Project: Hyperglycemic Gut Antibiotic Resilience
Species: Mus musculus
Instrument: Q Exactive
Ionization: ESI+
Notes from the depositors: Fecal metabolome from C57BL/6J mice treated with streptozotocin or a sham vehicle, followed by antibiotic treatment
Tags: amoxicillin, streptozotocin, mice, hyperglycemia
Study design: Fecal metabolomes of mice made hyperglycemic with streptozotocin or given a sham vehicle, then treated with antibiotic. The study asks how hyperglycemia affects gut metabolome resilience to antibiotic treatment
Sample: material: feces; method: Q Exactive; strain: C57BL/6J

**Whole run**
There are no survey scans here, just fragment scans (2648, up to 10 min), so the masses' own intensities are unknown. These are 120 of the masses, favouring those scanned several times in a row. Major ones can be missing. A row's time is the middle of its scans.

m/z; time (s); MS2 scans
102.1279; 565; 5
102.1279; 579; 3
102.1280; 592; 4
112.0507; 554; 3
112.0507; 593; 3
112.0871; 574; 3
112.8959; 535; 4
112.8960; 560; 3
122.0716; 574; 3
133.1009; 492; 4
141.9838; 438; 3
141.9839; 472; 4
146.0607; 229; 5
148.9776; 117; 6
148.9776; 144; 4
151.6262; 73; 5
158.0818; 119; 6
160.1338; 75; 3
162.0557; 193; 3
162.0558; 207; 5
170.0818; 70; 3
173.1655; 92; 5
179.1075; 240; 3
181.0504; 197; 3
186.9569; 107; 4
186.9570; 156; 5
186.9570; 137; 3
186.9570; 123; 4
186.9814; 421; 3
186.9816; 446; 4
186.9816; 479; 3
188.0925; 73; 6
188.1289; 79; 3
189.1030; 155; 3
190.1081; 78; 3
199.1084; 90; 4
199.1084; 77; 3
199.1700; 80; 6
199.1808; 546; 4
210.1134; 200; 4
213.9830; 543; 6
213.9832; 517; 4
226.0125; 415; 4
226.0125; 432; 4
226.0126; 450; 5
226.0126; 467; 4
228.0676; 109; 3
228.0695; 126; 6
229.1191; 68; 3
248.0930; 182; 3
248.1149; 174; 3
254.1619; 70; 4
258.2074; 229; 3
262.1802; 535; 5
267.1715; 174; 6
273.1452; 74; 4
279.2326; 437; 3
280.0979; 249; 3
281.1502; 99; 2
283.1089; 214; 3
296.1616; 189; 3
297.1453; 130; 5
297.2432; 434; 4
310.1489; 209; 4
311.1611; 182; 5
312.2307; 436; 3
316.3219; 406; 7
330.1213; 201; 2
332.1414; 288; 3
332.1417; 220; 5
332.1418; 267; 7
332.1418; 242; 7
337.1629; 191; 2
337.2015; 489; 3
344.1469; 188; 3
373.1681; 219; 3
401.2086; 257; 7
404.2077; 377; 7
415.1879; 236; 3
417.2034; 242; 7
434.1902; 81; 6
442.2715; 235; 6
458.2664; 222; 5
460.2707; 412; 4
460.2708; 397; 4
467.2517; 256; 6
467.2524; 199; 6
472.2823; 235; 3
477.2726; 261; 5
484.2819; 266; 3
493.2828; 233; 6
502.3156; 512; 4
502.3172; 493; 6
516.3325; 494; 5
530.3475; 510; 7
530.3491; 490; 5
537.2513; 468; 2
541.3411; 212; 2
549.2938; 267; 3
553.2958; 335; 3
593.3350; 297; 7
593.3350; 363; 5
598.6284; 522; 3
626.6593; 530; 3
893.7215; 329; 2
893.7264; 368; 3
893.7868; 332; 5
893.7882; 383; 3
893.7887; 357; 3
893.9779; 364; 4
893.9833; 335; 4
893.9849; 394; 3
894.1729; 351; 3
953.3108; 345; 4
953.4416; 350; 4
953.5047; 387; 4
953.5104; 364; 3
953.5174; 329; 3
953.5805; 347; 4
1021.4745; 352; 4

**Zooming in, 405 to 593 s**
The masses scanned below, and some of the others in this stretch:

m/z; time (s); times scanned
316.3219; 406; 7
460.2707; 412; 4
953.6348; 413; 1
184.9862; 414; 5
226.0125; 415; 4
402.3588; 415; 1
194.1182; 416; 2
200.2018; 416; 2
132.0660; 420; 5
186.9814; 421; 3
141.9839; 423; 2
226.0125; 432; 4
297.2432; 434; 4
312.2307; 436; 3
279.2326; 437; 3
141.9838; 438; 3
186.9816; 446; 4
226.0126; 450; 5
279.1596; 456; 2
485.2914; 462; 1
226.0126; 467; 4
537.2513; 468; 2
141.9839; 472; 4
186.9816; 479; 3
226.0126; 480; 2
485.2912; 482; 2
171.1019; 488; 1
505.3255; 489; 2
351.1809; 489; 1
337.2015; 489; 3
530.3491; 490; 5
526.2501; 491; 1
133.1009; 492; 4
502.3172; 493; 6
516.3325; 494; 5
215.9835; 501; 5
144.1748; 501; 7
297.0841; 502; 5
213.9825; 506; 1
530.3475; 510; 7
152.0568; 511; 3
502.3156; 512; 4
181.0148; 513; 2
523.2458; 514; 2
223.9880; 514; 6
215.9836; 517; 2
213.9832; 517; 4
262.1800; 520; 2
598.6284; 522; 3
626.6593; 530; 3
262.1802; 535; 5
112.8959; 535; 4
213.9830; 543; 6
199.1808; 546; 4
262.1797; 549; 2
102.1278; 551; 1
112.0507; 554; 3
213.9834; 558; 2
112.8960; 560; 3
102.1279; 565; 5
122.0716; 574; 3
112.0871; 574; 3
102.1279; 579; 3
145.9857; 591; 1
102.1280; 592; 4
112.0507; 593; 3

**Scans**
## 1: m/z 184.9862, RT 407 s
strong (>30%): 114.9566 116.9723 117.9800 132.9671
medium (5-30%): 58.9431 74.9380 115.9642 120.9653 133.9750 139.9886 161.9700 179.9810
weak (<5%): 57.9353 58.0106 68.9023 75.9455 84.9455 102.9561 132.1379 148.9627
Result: Reads as inorganic or metal-containing ion. (p = 0.80)

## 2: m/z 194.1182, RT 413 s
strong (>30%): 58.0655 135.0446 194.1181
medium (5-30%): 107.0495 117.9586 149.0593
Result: [M]+ of C11H16NO2; best candidate, uncertain: (4-carboxyphenyl)methyl-trimethylazanium, C[N+](C)(C)Cc1ccc(C(=O)O)cc1. (p = 0.58).
Chance of each structure for C11H16NO2 [M]+: (4-carboxyphenyl)methyl-trimethylazanium, C[N+](C)(C)Cc1ccc(C(=O)O)cc1 (0.58) | (3-carboxyphenyl)methyl-trimethylazanium, C[N+](C)(C)Cc1cccc(C(=O)O)c1 (0.06) | something else (0.36)
Peaks: 194.1181 = precursor | 149.0593 = C9H9O2+ | 135.0446 = C8H7O2+ | 107.0495 = C7H7O+ | 58.0655 = C3H8N+

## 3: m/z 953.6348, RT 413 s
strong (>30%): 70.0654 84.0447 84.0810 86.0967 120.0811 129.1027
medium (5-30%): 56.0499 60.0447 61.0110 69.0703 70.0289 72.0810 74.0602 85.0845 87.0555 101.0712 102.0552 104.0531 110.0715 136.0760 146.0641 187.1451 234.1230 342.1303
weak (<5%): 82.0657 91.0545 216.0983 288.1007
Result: Probably LPC O-15:1, C23H48NO6P, as [2M+Na]+. Another ion of the same compound would help confirm this. (p = 0.73).
Peaks: 234.1230 = C8H22NNaO3P+ | 136.0760 = C8H10NO+ | 129.1027 = C6H13N2O+ | 120.0811 = C8H10N+ | 102.0552 = C4H8NO2+ | 101.0712 = C4H9N2O+ | 91.0545 = C7H7+ | 87.0555 = C3H7N2O+ | 86.0967 = C5H12N+ | 84.0810 = C5H10N+ | 84.0447 = C4H6NO+ | 82.0657 = C5H8N+ | 74.0602 = C3H8NO+ | 72.0810 = C4H10N+ | 70.0654 = C4H8N+ | 70.0289 = C3H4NO+ | 69.0703 = C5H9+ | 60.0447 = C2H6NO+ | 56.0499 = C3H6N+

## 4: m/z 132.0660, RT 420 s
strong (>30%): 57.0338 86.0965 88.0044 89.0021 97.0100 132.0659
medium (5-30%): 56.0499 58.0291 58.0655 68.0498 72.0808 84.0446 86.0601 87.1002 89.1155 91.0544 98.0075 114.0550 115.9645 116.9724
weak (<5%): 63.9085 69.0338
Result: The ion is C5H10NO3+. Much of the strong signal is not assigned to this ion.

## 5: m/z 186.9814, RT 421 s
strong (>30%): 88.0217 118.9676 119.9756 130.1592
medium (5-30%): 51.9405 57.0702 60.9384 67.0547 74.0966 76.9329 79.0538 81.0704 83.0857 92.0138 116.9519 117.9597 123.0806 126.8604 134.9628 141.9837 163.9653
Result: Reads as inorganic or metal-containing ion. (p = 0.80)

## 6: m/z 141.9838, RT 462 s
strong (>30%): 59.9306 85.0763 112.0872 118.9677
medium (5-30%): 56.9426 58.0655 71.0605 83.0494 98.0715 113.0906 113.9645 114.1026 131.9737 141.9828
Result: No formula scored well. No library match.

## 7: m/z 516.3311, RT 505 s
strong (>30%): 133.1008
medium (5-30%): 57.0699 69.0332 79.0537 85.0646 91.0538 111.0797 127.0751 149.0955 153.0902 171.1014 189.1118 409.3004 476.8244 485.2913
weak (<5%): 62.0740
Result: C30H46NO6+; most likely C30H42O6 as [M+NH4]+. No structure assigned. (p = 0.73).
Peaks: 485.2913 = C29H41O6+ | 189.1118 = C9H17O4+ | 171.1014 = C9H15O3+ | 149.0955 = C10H13O+ | 133.1008 = C10H13+ | 127.0751 = C7H11O2+ | 111.0797 = C7H11O+ | 91.0538 = C7H7+ | 85.0646 = C5H9O+ | 79.0537 = C6H7+ | 69.0332 = C4H5O+ | 57.0699 = C4H9+

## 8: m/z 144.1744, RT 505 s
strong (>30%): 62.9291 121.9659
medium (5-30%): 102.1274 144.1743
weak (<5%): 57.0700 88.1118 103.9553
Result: Ion formula probably C9H22N+. Much of the strong signal is not assigned to this ion.

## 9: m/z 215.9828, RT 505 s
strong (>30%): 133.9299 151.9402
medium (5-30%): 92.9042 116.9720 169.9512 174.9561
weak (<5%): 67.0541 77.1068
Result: Reads as inorganic or metal-containing ion. (p = 0.80)

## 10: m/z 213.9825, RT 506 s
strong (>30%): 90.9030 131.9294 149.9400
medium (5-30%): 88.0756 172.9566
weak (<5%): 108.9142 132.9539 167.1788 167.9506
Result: Reads as inorganic or metal-containing ion. (p = 0.80)

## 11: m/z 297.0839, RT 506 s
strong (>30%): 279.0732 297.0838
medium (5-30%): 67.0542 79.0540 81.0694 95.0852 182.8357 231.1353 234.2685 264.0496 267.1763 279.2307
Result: [M+H]+ of C14H11F3N2O2; best candidate, uncertain: Flunixin, Cc1c(Nc2ncccc2C(=O)O)cccc1C(F)(F)F. (p = 0.58). Likely class: Benzene and substituted derivatives.
Chance of each structure for C14H11F3N2O2 [M+H]+: Flunixin, Cc1c(Nc2ncccc2C(=O)O)cccc1C(F)(F)F (0.58) | Cc1ccc(C(F)(F)F)cc1Nc1ncccc1C(=O)O (0.04) | something else (0.38)
Peaks: 297.0838 = precursor | 279.0732 = C14H10F3N2O+ | 95.0852 = C7H11+ | 81.0694 = C6H9+ | 79.0540 = C6H7+ | 67.0542 = C5H7+

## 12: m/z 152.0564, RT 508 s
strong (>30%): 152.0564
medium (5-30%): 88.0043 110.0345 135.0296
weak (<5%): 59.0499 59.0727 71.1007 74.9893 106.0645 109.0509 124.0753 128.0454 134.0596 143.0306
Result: The ion is C5H6N5O+.

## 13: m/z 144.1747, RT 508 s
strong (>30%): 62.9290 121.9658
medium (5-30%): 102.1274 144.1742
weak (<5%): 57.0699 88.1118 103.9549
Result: Ion formula probably C9H22N+. Much of the strong signal is not assigned to this ion.

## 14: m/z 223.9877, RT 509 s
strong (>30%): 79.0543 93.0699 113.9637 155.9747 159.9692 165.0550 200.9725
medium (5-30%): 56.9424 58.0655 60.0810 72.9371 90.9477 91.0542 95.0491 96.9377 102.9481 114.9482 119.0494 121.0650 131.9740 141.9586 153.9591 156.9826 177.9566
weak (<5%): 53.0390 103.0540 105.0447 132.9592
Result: Reads as inorganic or metal-containing ion. (p = 0.80)

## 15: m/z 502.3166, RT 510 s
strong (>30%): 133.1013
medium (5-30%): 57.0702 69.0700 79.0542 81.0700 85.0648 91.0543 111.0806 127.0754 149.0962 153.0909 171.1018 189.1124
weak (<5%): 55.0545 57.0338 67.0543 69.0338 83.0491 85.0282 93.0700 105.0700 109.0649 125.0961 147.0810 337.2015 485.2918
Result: [M+NH4]+ of C29H40O6; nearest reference CCCc1ccc(C2OC(C(O)CO)C3OC(c4ccc(CCC)cc4)OC(CCC)C3O2)cc1, or a close isomer.
Peaks: 485.2918 = C29H41O6+ | 189.1124 = C9H17O4+ | 171.1018 = C9H15O3+ | 153.0909 = C9H13O2+ | 149.0962 = C10H13O+ | 147.0810 = C10H11O+ | 133.1013 = C10H13+ | 109.0649 = C7H9O+ | 105.0700 = C8H9+ | 91.0543 = C7H7+ | 85.0648 = C5H9O+ | 79.0542 = C6H7+

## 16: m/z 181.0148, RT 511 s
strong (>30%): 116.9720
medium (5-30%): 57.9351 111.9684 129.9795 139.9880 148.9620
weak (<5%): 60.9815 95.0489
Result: Reads as inorganic or metal-containing ion. (p = 0.80)

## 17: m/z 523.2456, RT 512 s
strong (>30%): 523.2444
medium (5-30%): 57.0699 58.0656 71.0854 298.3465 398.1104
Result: Elutes with scan 15, and the two masses fit one molecule, C29H40O6, as [M+NH4]+ there and [M+K]+ here. From this scan alone: A weak lead: LPG 16:0, C22H45O9P, [M+K]+. Another ion of the same compound would help confirm this. (p = 0.52).
Peaks: 523.2444 = precursor | 71.0854 = C5H11+ | 57.0699 = C4H9+

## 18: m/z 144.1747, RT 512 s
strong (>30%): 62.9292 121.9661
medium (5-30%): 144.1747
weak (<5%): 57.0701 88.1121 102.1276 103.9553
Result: Ion formula probably C9H22N+. Much of the strong signal is not assigned to this ion.

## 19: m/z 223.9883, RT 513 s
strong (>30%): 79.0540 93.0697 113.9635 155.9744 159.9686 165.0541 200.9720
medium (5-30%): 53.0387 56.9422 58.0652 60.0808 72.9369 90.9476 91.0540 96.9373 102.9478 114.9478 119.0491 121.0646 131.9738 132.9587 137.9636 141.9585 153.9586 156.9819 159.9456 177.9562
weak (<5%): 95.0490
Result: Reads as inorganic or metal-containing ion. (p = 0.80)

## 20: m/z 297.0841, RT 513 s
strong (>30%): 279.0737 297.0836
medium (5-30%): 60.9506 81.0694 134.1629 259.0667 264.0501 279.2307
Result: [M+H]+ of C14H11F3N2O2; best candidate, uncertain: Flunixin, Cc1c(Nc2ncccc2C(=O)O)cccc1C(F)(F)F. (p = 0.58).
Chance of each structure for C14H11F3N2O2 [M+H]+: Flunixin, Cc1c(Nc2ncccc2C(=O)O)cccc1C(F)(F)F (0.58) | Cc1ccc(C(F)(F)F)cc1Nc1ncccc1C(=O)O (0.04) | something else (0.38)
Peaks: 297.0836 = precursor | 279.0737 = C14H10F3N2O+ | 264.0501 = C13H7F3N2O+• | 81.0694 = C6H9+

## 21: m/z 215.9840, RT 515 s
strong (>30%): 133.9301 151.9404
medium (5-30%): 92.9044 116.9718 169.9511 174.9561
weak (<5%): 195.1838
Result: Reads as inorganic or metal-containing ion. (p = 0.80)

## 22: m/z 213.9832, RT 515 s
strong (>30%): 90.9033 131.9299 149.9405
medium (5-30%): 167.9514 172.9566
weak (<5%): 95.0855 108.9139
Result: Reads as inorganic or metal-containing ion. (p = 0.80)

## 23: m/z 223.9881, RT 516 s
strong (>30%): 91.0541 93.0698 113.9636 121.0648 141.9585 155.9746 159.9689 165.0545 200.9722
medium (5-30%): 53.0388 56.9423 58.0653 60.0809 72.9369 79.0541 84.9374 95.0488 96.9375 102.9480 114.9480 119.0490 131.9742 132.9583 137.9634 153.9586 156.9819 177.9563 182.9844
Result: Reads as inorganic or metal-containing ion. (p = 0.80)

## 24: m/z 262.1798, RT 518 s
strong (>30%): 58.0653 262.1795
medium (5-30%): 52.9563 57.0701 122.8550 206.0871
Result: Ion formula probably C16H24NO2+. A better scan would help confirm this. (p = 0.88).
Peaks: 262.1795 = precursor | 58.0653 = C3H8N+ | 57.0701 = C4H9+

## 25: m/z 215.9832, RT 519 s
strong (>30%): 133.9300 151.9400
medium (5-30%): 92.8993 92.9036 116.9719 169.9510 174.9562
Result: Reads as inorganic or metal-containing ion. (p = 0.80)

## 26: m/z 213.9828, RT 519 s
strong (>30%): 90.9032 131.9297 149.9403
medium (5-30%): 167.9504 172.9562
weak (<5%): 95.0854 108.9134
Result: Reads as inorganic or metal-containing ion. (p = 0.80)

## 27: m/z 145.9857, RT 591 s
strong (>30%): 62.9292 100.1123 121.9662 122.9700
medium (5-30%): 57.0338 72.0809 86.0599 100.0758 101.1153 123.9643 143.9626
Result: No formula scored well. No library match.

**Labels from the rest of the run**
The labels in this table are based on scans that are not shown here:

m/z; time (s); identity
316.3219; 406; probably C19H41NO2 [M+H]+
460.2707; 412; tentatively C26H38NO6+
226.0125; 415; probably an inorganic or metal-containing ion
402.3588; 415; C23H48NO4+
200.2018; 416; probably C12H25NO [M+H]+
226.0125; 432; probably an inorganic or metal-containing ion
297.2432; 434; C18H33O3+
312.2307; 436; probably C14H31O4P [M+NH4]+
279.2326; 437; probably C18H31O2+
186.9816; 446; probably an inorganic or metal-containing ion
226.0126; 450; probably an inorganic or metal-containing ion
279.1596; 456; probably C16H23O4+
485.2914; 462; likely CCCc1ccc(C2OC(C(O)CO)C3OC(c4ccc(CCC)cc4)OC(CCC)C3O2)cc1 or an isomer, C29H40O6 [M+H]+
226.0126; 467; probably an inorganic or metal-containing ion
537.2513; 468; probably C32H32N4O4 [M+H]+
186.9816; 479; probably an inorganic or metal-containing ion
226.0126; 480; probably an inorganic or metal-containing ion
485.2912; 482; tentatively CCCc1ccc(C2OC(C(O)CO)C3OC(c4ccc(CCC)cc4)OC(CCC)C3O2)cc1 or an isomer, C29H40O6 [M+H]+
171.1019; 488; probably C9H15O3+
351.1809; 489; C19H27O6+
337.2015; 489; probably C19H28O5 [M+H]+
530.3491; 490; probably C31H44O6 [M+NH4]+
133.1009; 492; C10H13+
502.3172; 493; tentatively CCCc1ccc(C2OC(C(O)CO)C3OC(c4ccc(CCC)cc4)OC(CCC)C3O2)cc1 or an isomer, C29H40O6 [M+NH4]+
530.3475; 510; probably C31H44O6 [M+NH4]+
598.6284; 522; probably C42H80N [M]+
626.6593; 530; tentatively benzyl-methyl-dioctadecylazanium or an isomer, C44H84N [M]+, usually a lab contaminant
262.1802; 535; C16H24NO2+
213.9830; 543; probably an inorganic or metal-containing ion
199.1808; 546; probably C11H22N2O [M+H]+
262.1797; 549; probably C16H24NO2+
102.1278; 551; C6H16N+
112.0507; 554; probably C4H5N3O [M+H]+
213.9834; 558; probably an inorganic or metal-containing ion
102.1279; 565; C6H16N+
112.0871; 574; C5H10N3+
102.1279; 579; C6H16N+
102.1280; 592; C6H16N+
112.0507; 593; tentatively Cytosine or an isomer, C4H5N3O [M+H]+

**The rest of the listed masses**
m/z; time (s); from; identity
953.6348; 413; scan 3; likely LPC O-15:1, C23H48NO6P [2M+Na]+
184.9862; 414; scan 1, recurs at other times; probably an inorganic or metal-containing ion (perhaps background, or a peak's tail)
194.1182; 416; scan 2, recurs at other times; tentatively (4-carboxyphenyl)methyl-trimethylazanium, C11H16NO2 [M]+, usually a lab contaminant (perhaps background, or a peak's tail)
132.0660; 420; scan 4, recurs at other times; probably C5H10NO3+ (the spectrum may be mixed) (perhaps background, or a peak's tail)
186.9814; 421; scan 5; probably an inorganic or metal-containing ion
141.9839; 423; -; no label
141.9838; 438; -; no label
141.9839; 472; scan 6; no label
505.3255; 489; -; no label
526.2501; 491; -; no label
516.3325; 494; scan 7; probably C30H42O6 [M+NH4]+
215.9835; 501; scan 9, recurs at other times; probably an inorganic or metal-containing ion (perhaps background, or a peak's tail)
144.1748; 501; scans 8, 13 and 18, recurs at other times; tentatively C9H22N+ (the spectrum may be mixed) (perhaps background, or a peak's tail)
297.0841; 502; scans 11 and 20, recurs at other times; tentatively Flunixin, C14H11F3N2O2 [M+H]+ (perhaps background, or a peak's tail)
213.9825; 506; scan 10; probably an inorganic or metal-containing ion
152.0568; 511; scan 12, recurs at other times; probably C5H6N5O+ (perhaps background, or a peak's tail)
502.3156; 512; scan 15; tentatively CCCc1ccc(C2OC(C(O)CO)C3OC(c4ccc(CCC)cc4)OC(CCC)C3O2)cc1 or an isomer, C29H40O6 [M+NH4]+
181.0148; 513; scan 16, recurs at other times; probably an inorganic or metal-containing ion (perhaps background, or a peak's tail)
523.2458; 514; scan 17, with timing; tentatively LPG 16:0, C22H45O9P [M+K]+, though it may just be [M+K]+ of the molecule that gives 502.3156 (C29H40O6)
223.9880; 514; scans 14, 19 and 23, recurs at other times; probably an inorganic or metal-containing ion (perhaps background, or a peak's tail)
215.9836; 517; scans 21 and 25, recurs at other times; probably an inorganic or metal-containing ion (perhaps background, or a peak's tail)
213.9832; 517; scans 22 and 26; probably an inorganic or metal-containing ion
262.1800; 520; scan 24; tentatively C16H24NO2+
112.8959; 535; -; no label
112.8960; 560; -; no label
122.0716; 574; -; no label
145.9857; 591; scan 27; no label